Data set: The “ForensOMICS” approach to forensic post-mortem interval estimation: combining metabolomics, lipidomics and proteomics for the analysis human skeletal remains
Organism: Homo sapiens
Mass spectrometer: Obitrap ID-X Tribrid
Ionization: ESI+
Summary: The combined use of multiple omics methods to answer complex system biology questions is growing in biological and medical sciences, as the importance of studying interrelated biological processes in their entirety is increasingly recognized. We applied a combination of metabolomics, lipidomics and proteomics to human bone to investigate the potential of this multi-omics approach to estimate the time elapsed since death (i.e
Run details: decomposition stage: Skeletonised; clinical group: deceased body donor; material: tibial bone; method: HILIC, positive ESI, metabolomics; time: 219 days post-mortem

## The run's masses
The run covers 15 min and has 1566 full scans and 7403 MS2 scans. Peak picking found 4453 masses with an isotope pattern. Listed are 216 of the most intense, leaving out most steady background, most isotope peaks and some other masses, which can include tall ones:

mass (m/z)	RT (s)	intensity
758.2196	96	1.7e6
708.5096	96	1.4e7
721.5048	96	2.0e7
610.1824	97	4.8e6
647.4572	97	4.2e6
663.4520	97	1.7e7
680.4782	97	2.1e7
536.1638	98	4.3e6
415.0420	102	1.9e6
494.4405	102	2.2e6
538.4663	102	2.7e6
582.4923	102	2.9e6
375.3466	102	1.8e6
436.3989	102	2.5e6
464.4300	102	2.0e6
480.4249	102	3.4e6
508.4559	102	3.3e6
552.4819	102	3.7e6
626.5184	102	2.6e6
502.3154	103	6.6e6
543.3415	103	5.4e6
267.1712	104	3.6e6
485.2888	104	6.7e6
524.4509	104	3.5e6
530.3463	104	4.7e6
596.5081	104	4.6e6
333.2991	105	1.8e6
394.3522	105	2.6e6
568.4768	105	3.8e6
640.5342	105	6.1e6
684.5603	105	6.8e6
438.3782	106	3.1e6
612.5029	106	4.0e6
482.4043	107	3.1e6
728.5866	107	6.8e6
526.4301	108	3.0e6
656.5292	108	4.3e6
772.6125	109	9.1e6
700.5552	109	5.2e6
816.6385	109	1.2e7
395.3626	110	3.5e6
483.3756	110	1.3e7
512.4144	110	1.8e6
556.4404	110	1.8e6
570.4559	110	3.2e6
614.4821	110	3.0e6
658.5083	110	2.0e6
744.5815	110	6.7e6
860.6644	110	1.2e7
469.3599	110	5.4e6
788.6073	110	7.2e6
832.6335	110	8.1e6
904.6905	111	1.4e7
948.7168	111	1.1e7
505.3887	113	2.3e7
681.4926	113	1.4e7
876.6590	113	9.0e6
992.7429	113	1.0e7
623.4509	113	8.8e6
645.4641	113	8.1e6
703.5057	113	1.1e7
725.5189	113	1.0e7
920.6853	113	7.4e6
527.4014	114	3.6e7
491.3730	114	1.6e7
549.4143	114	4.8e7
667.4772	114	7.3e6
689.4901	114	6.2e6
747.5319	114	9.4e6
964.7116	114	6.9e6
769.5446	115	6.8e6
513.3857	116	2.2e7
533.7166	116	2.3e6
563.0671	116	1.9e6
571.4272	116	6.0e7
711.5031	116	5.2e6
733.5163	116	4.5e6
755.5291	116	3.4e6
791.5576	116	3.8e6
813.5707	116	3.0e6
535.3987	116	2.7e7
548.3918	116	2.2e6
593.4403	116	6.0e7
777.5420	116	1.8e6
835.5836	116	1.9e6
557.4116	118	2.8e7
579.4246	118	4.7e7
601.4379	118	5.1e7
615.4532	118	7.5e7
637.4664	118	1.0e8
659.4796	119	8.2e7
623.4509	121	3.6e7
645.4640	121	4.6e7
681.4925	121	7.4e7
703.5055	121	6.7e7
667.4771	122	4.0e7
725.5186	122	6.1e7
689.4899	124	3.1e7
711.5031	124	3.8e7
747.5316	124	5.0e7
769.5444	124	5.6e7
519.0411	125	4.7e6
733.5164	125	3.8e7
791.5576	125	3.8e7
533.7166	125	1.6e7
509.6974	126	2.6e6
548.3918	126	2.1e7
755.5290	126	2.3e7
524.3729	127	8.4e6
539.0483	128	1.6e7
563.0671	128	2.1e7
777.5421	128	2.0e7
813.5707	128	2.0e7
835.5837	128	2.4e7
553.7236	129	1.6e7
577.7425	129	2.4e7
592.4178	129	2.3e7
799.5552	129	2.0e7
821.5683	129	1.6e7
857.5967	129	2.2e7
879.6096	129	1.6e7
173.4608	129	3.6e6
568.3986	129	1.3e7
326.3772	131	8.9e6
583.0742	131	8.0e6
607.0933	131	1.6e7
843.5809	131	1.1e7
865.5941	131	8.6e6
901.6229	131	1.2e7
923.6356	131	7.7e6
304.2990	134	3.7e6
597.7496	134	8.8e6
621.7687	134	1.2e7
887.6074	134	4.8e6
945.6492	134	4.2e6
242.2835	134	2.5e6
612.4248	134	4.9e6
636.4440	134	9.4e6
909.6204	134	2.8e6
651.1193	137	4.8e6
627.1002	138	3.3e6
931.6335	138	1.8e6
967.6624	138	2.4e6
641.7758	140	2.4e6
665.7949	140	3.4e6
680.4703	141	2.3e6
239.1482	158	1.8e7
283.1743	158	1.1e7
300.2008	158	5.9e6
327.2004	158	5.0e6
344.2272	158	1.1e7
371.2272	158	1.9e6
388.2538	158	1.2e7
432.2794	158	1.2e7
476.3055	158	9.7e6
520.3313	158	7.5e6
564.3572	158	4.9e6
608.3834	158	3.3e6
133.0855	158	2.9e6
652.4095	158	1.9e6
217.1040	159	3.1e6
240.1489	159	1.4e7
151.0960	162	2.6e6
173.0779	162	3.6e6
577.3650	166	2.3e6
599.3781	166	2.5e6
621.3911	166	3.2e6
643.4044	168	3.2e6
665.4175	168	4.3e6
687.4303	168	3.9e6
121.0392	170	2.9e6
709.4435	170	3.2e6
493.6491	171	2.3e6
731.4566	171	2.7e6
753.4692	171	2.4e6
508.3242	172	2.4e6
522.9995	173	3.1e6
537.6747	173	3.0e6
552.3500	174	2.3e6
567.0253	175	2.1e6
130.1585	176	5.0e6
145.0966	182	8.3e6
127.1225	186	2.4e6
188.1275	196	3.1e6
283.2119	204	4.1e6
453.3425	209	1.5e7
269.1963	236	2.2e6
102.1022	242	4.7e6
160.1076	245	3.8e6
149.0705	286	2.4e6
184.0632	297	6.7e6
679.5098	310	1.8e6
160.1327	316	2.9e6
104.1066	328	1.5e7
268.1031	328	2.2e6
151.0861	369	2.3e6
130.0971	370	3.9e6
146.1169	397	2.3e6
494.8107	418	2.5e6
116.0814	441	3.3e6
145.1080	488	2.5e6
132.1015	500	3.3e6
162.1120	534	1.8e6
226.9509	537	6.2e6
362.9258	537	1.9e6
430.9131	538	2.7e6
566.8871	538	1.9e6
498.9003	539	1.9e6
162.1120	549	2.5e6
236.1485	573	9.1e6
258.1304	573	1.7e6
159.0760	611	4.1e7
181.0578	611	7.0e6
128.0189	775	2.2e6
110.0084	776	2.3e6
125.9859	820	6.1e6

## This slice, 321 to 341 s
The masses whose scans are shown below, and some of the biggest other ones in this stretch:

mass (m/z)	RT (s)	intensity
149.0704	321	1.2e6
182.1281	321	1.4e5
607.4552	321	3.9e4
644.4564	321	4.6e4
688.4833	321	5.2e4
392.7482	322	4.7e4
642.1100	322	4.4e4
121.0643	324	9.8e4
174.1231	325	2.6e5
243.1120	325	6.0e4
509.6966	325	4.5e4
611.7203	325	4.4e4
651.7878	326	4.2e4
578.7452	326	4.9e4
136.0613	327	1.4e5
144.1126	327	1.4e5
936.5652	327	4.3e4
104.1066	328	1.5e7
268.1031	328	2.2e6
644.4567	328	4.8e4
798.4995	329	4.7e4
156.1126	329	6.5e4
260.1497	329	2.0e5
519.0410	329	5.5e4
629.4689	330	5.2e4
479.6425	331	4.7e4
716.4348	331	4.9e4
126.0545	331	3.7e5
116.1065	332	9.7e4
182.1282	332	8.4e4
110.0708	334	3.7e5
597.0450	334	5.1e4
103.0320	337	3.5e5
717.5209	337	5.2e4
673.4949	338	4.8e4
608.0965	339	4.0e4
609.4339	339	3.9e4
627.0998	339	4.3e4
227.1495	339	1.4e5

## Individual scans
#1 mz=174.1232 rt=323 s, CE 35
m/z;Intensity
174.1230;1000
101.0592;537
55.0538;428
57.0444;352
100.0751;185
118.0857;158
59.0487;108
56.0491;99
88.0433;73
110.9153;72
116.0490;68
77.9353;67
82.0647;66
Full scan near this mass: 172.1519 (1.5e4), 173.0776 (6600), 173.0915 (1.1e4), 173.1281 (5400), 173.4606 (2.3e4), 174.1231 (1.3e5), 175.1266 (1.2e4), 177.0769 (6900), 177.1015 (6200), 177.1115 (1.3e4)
Likely formula C7H15N3O2 ([M+H]+, ion C7H16N3O2+). Class: Carboxylic acids and derivatives.
Fragment ions:
  174.1230 C7H16N3O2+ precursor
  118.0857 C5H12NO2+ loss of C2H4N2
  101.0592 C5H9O2+ loss of C2H7N3
  100.0751 C5H10NO+ loss of C2H6N2O
  82.0647 C5H8N+ loss of C2H8N2O2
  57.0444 C2H5N2+ loss of C5H11NO2
  56.0491 C3H6N+ loss of C4H10N2O2
  55.0538 C4H7+ loss of C3H9N3O2
Ranked candidates for C7H15N3O2 [M+H]+:
  36% 5-[(N'-methylcarbamimidoyl)amino]pentanoic acid, CN=C(N)NCCCCC(=O)O
  64% none of these

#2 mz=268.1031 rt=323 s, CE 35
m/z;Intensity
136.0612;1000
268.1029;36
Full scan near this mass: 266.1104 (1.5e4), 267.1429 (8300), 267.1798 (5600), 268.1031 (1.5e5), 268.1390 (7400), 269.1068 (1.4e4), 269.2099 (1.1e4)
Tentative composition C10H14N5O4+.
Fragment ions:
  268.1029 C10H14N5O4+ precursor
  136.0612 C5H6N5+ loss of C5H8O4
Ranked candidates for C10H13N5O4 [M+H]+:
  13% 2-(hydroxymethyl)-5-(2-imino-1H-purin-9-yl)oxolane-3,4-diol, N=c1nc2c(c[nH]1)ncn2C1OC(CO)C(O)C1O
  6% Adenosine, Nc1ncnc2c1ncn2C1OC(CO)C(O)C1O
  3% Nc1nncc2c1ncn2C1OC(CO)C(O)C1O
  78% none of these

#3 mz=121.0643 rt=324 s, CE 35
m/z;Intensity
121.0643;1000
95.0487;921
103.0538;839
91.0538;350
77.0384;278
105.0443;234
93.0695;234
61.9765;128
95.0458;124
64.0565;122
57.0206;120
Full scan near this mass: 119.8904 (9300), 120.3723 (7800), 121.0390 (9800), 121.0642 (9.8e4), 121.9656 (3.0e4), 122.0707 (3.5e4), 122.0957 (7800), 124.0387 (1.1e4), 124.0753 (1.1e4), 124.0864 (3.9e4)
The ion is C8H9O+.
Fragment ions:
  121.0643 C8H9O+ precursor
  103.0538 C8H7+ loss of H2O
  95.0487 C6H7O+ loss of C2H2
  93.0695 C7H9+ loss of CO
  91.0538 C7H7+ loss of CH2O
  77.0384 C6H5+ loss of C2H4O

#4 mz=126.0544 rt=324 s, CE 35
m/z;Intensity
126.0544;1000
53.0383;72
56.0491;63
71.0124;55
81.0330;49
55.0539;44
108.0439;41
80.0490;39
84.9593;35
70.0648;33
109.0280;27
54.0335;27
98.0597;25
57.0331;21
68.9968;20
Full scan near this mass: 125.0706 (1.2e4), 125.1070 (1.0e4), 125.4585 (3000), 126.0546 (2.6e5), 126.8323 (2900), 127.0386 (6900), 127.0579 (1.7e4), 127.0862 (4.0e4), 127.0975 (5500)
Likely formula C6H7NO2 ([M+H]+, ion C6H8NO2+).
Fragment ions:
  126.0544 C6H8NO2+ precursor
  109.0280 C6H5O2+ loss of NH3
  108.0439 C6H6NO+ loss of H2O
  98.0597 C5H8NO+ loss of CO
  81.0330 C5H5O+ loss of CH3NO
  80.0490 C5H6N+ loss of CH2O2
  71.0124 C3H3O2+ loss of C3H5N
  70.0648 C4H8N+ loss of C2O2
  68.9968 C3HO2+ loss of C3H7N
  57.0331 C3H5O+ loss of C3H3NO
  56.0491 C3H6N+ loss of C3H2O2
  55.0539 C4H7+ loss of C2HNO2
  54.0335 C3H4N+ loss of C3H4O2
  53.0383 C4H5+ loss of C2H3NO2
Ranked candidates for C6H7NO2 [M+H]+:
  6% 2-methyl-4H-1,4-oxazepin-5-one, CC1=CNC(=O)C=CO1
  4% Cc1occc(=O)c1N (in silico)
  3% Cc1c(N)occc1=O (in silico)
  87% none of these

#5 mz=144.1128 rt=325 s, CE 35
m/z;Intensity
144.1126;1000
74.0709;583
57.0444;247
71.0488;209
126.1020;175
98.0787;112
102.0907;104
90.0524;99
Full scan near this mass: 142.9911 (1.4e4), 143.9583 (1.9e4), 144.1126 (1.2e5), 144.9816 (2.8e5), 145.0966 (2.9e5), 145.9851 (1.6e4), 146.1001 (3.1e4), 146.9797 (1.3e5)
Likely formula C6H13N3O ([M+H]+, ion C6H14N3O+).
Fragment ions:
  144.1126 C6H14N3O+ precursor
  126.1020 C6H12N3+ loss of H2O
  102.0907 C5H12NO+ loss of CH2N2
  71.0488 C4H7O+ loss of C2H7N3
  57.0444 C2H5N2+ loss of C4H9NO

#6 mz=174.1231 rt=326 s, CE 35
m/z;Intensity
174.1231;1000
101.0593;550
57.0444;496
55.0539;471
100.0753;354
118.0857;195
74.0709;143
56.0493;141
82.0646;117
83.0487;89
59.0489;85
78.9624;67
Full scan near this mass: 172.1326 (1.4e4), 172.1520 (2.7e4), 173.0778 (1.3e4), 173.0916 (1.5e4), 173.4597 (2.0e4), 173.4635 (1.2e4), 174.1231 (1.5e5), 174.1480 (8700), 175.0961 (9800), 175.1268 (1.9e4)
Likely formula C7H15N3O2 ([M+H]+, ion C7H16N3O2+). Class: Carboxylic acids and derivatives.
Fragment ions:
  174.1231 C7H16N3O2+ precursor
  118.0857 C5H12NO2+ loss of C2H4N2
  101.0593 C5H9O2+ loss of C2H7N3
  100.0753 C5H10NO+ loss of C2H6N2O
  83.0487 C5H7O+ loss of C2H9N3O
  82.0646 C5H8N+ loss of C2H8N2O2
  57.0444 C2H5N2+ loss of C5H11NO2
  56.0493 C3H6N+ loss of C4H10N2O2
  55.0539 C4H7+ loss of C3H9N3O2
Ranked candidates for C7H15N3O2 [M+H]+:
  36% 5-[(N'-methylcarbamimidoyl)amino]pentanoic acid, CN=C(N)NCCCCC(=O)O
  64% none of these

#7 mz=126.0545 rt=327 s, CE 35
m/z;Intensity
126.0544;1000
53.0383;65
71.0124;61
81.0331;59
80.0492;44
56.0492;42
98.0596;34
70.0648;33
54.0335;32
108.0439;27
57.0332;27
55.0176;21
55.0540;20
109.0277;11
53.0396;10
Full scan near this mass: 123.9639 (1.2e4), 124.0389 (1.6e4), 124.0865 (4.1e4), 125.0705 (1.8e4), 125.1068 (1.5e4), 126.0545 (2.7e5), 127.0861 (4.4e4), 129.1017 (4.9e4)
Likely formula C6H7NO2 ([M+H]+, ion C6H8NO2+).
Fragment ions:
  126.0544 C6H8NO2+ precursor
  109.0277 C6H5O2+ loss of NH3
  108.0439 C6H6NO+ loss of H2O
  98.0596 C5H8NO+ loss of CO
  81.0331 C5H5O+ loss of CH3NO
  80.0492 C5H6N+ loss of CH2O2
  71.0124 C3H3O2+ loss of C3H5N
  70.0648 C4H8N+ loss of C2O2
  57.0332 C3H5O+ loss of C3H3NO
  56.0492 C3H6N+ loss of C3H2O2
  55.0540 C4H7+ loss of C2HNO2
  55.0176 C3H3O+ loss of C3H5NO
  54.0335 C3H4N+ loss of C3H4O2
  53.0383 C4H5+ loss of C2H3NO2
Ranked candidates for C6H7NO2 [M+H]+:
  6% 2-methyl-4H-1,4-oxazepin-5-one, CC1=CNC(=O)C=CO1
  4% Cc1occc(=O)c1N (in silico)
  3% Cc1c(N)occc1=O (in silico)
  87% none of these

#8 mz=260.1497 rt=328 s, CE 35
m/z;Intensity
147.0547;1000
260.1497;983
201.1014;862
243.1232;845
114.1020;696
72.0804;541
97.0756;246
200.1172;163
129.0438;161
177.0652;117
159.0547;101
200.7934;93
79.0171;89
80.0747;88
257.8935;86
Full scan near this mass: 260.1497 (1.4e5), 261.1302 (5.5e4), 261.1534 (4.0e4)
Likely formula C13H17N5O ([M+H]+, ion C13H18N5O+). Class: Diazanaphthalenes.
Fragment ions:
  260.1497 C13H18N5O+ precursor
  243.1232 C13H15N4O+ loss of NH3
  201.1014 C12H13N2O+ loss of CH5N3
  200.1172 C12H14N3+ loss of CH4N2O
  159.0547 C9H7N2O+ loss of C4H11N3
  147.0547 C8H7N2O+ loss of C5H11N3
  129.0438 C8H5N2+ loss of C5H13N3O
  114.1020 C5H12N3+ loss of C8H6N2O
  97.0756 C5H9N2+ loss of C8H9N3O
  79.0171 C5H3O+ loss of C8H15N5
  72.0804 C4H10N+ loss of C9H8N4O
Ranked candidates for C13H17N5O [M+H]+:
  37% 2-[4-(4-oxoquinazolin-3-yl)butyl]guanidine, NC(N)=NCCCCn1cnc2ccccc2c1=O
  63% none of these

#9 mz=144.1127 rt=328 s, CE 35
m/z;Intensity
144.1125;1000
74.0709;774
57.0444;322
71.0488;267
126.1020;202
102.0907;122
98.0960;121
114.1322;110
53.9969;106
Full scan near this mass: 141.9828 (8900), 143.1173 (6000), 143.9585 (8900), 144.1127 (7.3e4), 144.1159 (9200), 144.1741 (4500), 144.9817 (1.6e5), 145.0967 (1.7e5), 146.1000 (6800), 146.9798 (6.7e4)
Likely formula C6H13N3O ([M+H]+, ion C6H14N3O+).
Fragment ions:
  144.1125 C6H14N3O+ precursor
  126.1020 C6H12N3+ loss of H2O
  102.0907 C5H12NO+ loss of CH2N2
  71.0488 C4H7O+ loss of C2H7N3
  57.0444 C2H5N2+ loss of C4H9NO
  53.9969 C2NO+

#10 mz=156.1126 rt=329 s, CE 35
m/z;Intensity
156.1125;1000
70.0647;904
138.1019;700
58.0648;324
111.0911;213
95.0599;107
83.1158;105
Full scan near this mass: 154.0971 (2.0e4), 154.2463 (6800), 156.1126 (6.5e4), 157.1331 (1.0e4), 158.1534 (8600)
Likely formula C7H13N3O ([M+H]+, ion C7H14N3O+).
Fragment ions:
  156.1125 C7H14N3O+ precursor
  138.1019 C7H12N3+ loss of H2O
  111.0911 C6H11N2+ loss of CH3NO
  95.0599 C5H7N2+ loss of C2H7NO
  70.0647 C4H8N+ loss of C3H6N2O
  58.0648 C3H8N+ loss of C4H6N2O

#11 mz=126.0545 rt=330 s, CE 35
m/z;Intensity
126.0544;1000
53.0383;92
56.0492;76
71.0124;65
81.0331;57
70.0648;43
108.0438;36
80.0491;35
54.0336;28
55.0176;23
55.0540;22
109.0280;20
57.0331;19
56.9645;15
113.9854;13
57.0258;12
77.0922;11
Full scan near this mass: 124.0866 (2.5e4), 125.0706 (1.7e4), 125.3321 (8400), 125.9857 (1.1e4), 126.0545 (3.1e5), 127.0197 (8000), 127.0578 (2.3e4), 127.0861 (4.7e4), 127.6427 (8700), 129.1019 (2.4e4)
Likely formula C6H7NO2 ([M+H]+, ion C6H8NO2+).
Fragment ions:
  126.0544 C6H8NO2+ precursor
  109.0280 C6H5O2+ loss of NH3
  108.0438 C6H6NO+ loss of H2O
  81.0331 C5H5O+ loss of CH3NO
  80.0491 C5H6N+ loss of CH2O2
  71.0124 C3H3O2+ loss of C3H5N
  70.0648 C4H8N+ loss of C2O2
  57.0331 C3H5O+ loss of C3H3NO
  56.0492 C3H6N+ loss of C3H2O2
  55.0540 C4H7+ loss of C2HNO2
  55.0176 C3H3O+ loss of C3H5NO
  54.0336 C3H4N+ loss of C3H4O2
  53.0383 C4H5+ loss of C2H3NO2
Ranked candidates for C6H7NO2 [M+H]+:
  6% 2-methyl-4H-1,4-oxazepin-5-one, CC1=CNC(=O)C=CO1
  4% Cc1occc(=O)c1N (in silico)
  3% Cc1c(N)occc1=O (in silico)
  87% none of these

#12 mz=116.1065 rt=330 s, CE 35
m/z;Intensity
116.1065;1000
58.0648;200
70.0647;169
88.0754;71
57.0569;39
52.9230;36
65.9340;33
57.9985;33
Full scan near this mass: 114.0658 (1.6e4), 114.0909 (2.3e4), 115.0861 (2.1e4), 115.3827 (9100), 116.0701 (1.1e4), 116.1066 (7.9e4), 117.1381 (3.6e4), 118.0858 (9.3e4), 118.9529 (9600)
The ion is C6H14NO+.
Fragment ions:
  116.1065 C6H14NO+ precursor
  88.0754 C4H10NO+ loss of C2H4
  70.0647 C4H8N+ loss of C2H6O
  58.0648 C3H8N+ loss of C3H6O

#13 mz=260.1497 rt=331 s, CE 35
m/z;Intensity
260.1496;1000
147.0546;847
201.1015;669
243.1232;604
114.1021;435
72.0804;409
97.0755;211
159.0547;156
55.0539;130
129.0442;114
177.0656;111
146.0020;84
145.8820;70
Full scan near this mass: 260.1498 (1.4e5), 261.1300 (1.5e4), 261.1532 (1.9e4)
Likely formula C13H17N5O ([M+H]+, ion C13H18N5O+). Class: Diazanaphthalenes.
Fragment ions:
  260.1496 C13H18N5O+ precursor
  243.1232 C13H15N4O+ loss of NH3
  201.1015 C12H13N2O+ loss of CH5N3
  159.0547 C9H7N2O+ loss of C4H11N3
  147.0546 C8H7N2O+ loss of C5H11N3
  129.0442 C8H5N2+ loss of C5H13N3O
  114.1021 C5H12N3+ loss of C8H6N2O
  97.0755 C5H9N2+ loss of C8H9N3O
  72.0804 C4H10N+ loss of C9H8N4O
  55.0539 C4H7+
Ranked candidates for C13H17N5O [M+H]+:
  37% 2-[4-(4-oxoquinazolin-3-yl)butyl]guanidine, NC(N)=NCCCCn1cnc2ccccc2c1=O
  63% none of these

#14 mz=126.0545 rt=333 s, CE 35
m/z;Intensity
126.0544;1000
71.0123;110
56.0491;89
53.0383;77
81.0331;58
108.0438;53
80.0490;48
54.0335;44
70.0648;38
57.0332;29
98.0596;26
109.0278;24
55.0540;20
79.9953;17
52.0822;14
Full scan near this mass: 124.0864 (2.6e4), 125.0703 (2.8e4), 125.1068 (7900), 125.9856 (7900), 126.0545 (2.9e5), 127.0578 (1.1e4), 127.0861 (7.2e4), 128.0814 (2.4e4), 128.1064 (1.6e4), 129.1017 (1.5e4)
Likely formula C6H7NO2 ([M+H]+, ion C6H8NO2+).
Fragment ions:
  126.0544 C6H8NO2+ precursor
  109.0278 C6H5O2+ loss of NH3
  108.0438 C6H6NO+ loss of H2O
  98.0596 C5H8NO+ loss of CO
  81.0331 C5H5O+ loss of CH3NO
  80.0490 C5H6N+ loss of CH2O2
  71.0123 C3H3O2+ loss of C3H5N
  70.0648 C4H8N+ loss of C2O2
  57.0332 C3H5O+ loss of C3H3NO
  56.0491 C3H6N+ loss of C3H2O2
  55.0540 C4H7+ loss of C2HNO2
  54.0335 C3H4N+ loss of C3H4O2
  53.0383 C4H5+ loss of C2H3NO2
Ranked candidates for C6H7NO2 [M+H]+:
  6% 2-methyl-4H-1,4-oxazepin-5-one, CC1=CNC(=O)C=CO1
  4% Cc1occc(=O)c1N (in silico)
  3% Cc1c(N)occc1=O (in silico)
  87% none of these

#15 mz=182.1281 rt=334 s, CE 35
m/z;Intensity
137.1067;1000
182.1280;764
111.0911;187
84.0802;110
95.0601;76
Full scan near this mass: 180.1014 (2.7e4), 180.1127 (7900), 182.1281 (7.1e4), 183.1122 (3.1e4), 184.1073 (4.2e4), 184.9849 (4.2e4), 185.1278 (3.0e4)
Likely formula C9H15N3O ([M+H]+, ion C9H16N3O+). Class: Carboxylic acids and derivatives.
Fragment ions:
  182.1280 C9H16N3O+ precursor
  137.1067 C8H13N2+ loss of CH3NO
  111.0911 C6H11N2+ loss of C3H5NO
  95.0601 C5H7N2+ loss of C4H9NO
  84.0802 C5H10N+ loss of C4H6N2O

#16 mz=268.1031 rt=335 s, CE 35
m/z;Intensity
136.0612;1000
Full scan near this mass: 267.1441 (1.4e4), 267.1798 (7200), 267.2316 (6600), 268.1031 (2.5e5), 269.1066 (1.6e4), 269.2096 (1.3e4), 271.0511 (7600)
The ion is C10H14N5O4+.
Fragment ions:
  136.0612 C5H6N5+ loss of C5H8O4
Ranked candidates for C10H13N5O4 [M+H]+:
  12% 2-(hydroxymethyl)-5-(2-imino-1H-purin-9-yl)oxolane-3,4-diol, N=c1nc2c(c[nH]1)ncn2C1OC(CO)C(O)C1O
  6% Adenosine, Nc1ncnc2c1ncn2C1OC(CO)C(O)C1O
  82% none of these

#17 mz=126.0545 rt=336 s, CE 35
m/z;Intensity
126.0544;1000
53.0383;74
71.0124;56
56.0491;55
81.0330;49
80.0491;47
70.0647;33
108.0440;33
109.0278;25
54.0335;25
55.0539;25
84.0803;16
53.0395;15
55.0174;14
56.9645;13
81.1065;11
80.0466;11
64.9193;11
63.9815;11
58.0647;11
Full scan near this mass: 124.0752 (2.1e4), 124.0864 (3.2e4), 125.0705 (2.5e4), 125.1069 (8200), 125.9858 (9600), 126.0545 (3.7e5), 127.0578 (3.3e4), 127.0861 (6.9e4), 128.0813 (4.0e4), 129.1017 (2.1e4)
Likely formula C6H7NO2 ([M+H]+, ion C6H8NO2+).
Fragment ions:
  126.0544 C6H8NO2+ precursor
  109.0278 C6H5O2+ loss of NH3
  108.0440 C6H6NO+ loss of H2O
  81.0330 C5H5O+ loss of CH3NO
  80.0491 C5H6N+ loss of CH2O2
  71.0124 C3H3O2+ loss of C3H5N
  70.0647 C4H8N+ loss of C2O2
  56.0491 C3H6N+ loss of C3H2O2
  55.0539 C4H7+ loss of C2HNO2
  55.0174 C3H3O+ loss of C3H5NO
  54.0335 C3H4N+ loss of C3H4O2
  53.0383 C4H5+ loss of C2H3NO2
Ranked candidates for C6H7NO2 [M+H]+:
  6% 2-methyl-4H-1,4-oxazepin-5-one, CC1=CNC(=O)C=CO1
  4% Cc1occc(=O)c1N (in silico)
  3% Cc1c(N)occc1=O (in silico)
  87% none of these

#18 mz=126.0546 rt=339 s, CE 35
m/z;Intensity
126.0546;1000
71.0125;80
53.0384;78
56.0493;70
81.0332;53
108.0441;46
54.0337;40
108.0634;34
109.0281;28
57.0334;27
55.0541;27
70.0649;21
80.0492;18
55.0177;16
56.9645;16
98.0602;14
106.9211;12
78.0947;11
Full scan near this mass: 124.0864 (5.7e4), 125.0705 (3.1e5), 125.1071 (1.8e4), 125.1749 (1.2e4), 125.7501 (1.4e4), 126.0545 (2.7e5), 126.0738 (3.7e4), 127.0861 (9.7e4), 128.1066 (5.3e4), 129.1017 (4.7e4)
Likely formula C6H7NO2 ([M+H]+, ion C6H8NO2+).
Fragment ions:
  126.0546 C6H8NO2+ precursor
  109.0281 C6H5O2+ loss of NH3
  108.0441 C6H6NO+ loss of H2O
  98.0602 C5H8NO+ loss of CO
  81.0332 C5H5O+ loss of CH3NO
  80.0492 C5H6N+ loss of CH2O2
  71.0125 C3H3O2+ loss of C3H5N
  70.0649 C4H8N+ loss of C2O2
  57.0334 C3H5O+ loss of C3H3NO
  56.0493 C3H6N+ loss of C3H2O2
  55.0541 C4H7+ loss of C2HNO2
  55.0177 C3H3O+ loss of C3H5NO
  54.0337 C3H4N+ loss of C3H4O2
  53.0384 C4H5+ loss of C2H3NO2
Ranked candidates for C6H7NO2 [M+H]+:
  6% 2-methyl-4H-1,4-oxazepin-5-one, CC1=CNC(=O)C=CO1
  4% Cc1occc(=O)c1N (in silico)
  3% Cc1c(N)occc1=O (in silico)
  87% none of these

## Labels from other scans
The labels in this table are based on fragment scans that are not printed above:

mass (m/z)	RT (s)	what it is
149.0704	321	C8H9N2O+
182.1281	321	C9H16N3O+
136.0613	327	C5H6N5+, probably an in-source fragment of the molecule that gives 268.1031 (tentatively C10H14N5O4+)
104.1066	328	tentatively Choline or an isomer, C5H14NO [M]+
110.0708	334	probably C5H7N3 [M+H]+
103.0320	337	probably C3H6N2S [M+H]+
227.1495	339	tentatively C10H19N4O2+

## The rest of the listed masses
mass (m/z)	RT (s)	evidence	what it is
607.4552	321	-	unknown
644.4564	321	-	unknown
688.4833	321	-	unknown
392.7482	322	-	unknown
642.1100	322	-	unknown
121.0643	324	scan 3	C8H9O+
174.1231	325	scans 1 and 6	probably C7H15N3O2 [M+H]+
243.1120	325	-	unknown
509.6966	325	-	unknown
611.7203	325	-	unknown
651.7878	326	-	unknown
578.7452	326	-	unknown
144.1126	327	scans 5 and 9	probably C6H13N3O [M+H]+
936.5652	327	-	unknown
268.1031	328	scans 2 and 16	tentatively C10H14N5O4+
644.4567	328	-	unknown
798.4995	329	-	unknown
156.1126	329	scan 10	probably C7H13N3O [M+H]+
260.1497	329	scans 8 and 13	probably C13H17N5O [M+H]+
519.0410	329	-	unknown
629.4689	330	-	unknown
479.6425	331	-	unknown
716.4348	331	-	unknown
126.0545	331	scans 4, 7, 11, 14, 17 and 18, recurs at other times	probably C6H7NO2 [M+H]+ (perhaps background, or a peak's tail)
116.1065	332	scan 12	C6H14NO+
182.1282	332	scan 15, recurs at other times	probably C9H15N3O [M+H]+ (perhaps background, or a peak's tail)
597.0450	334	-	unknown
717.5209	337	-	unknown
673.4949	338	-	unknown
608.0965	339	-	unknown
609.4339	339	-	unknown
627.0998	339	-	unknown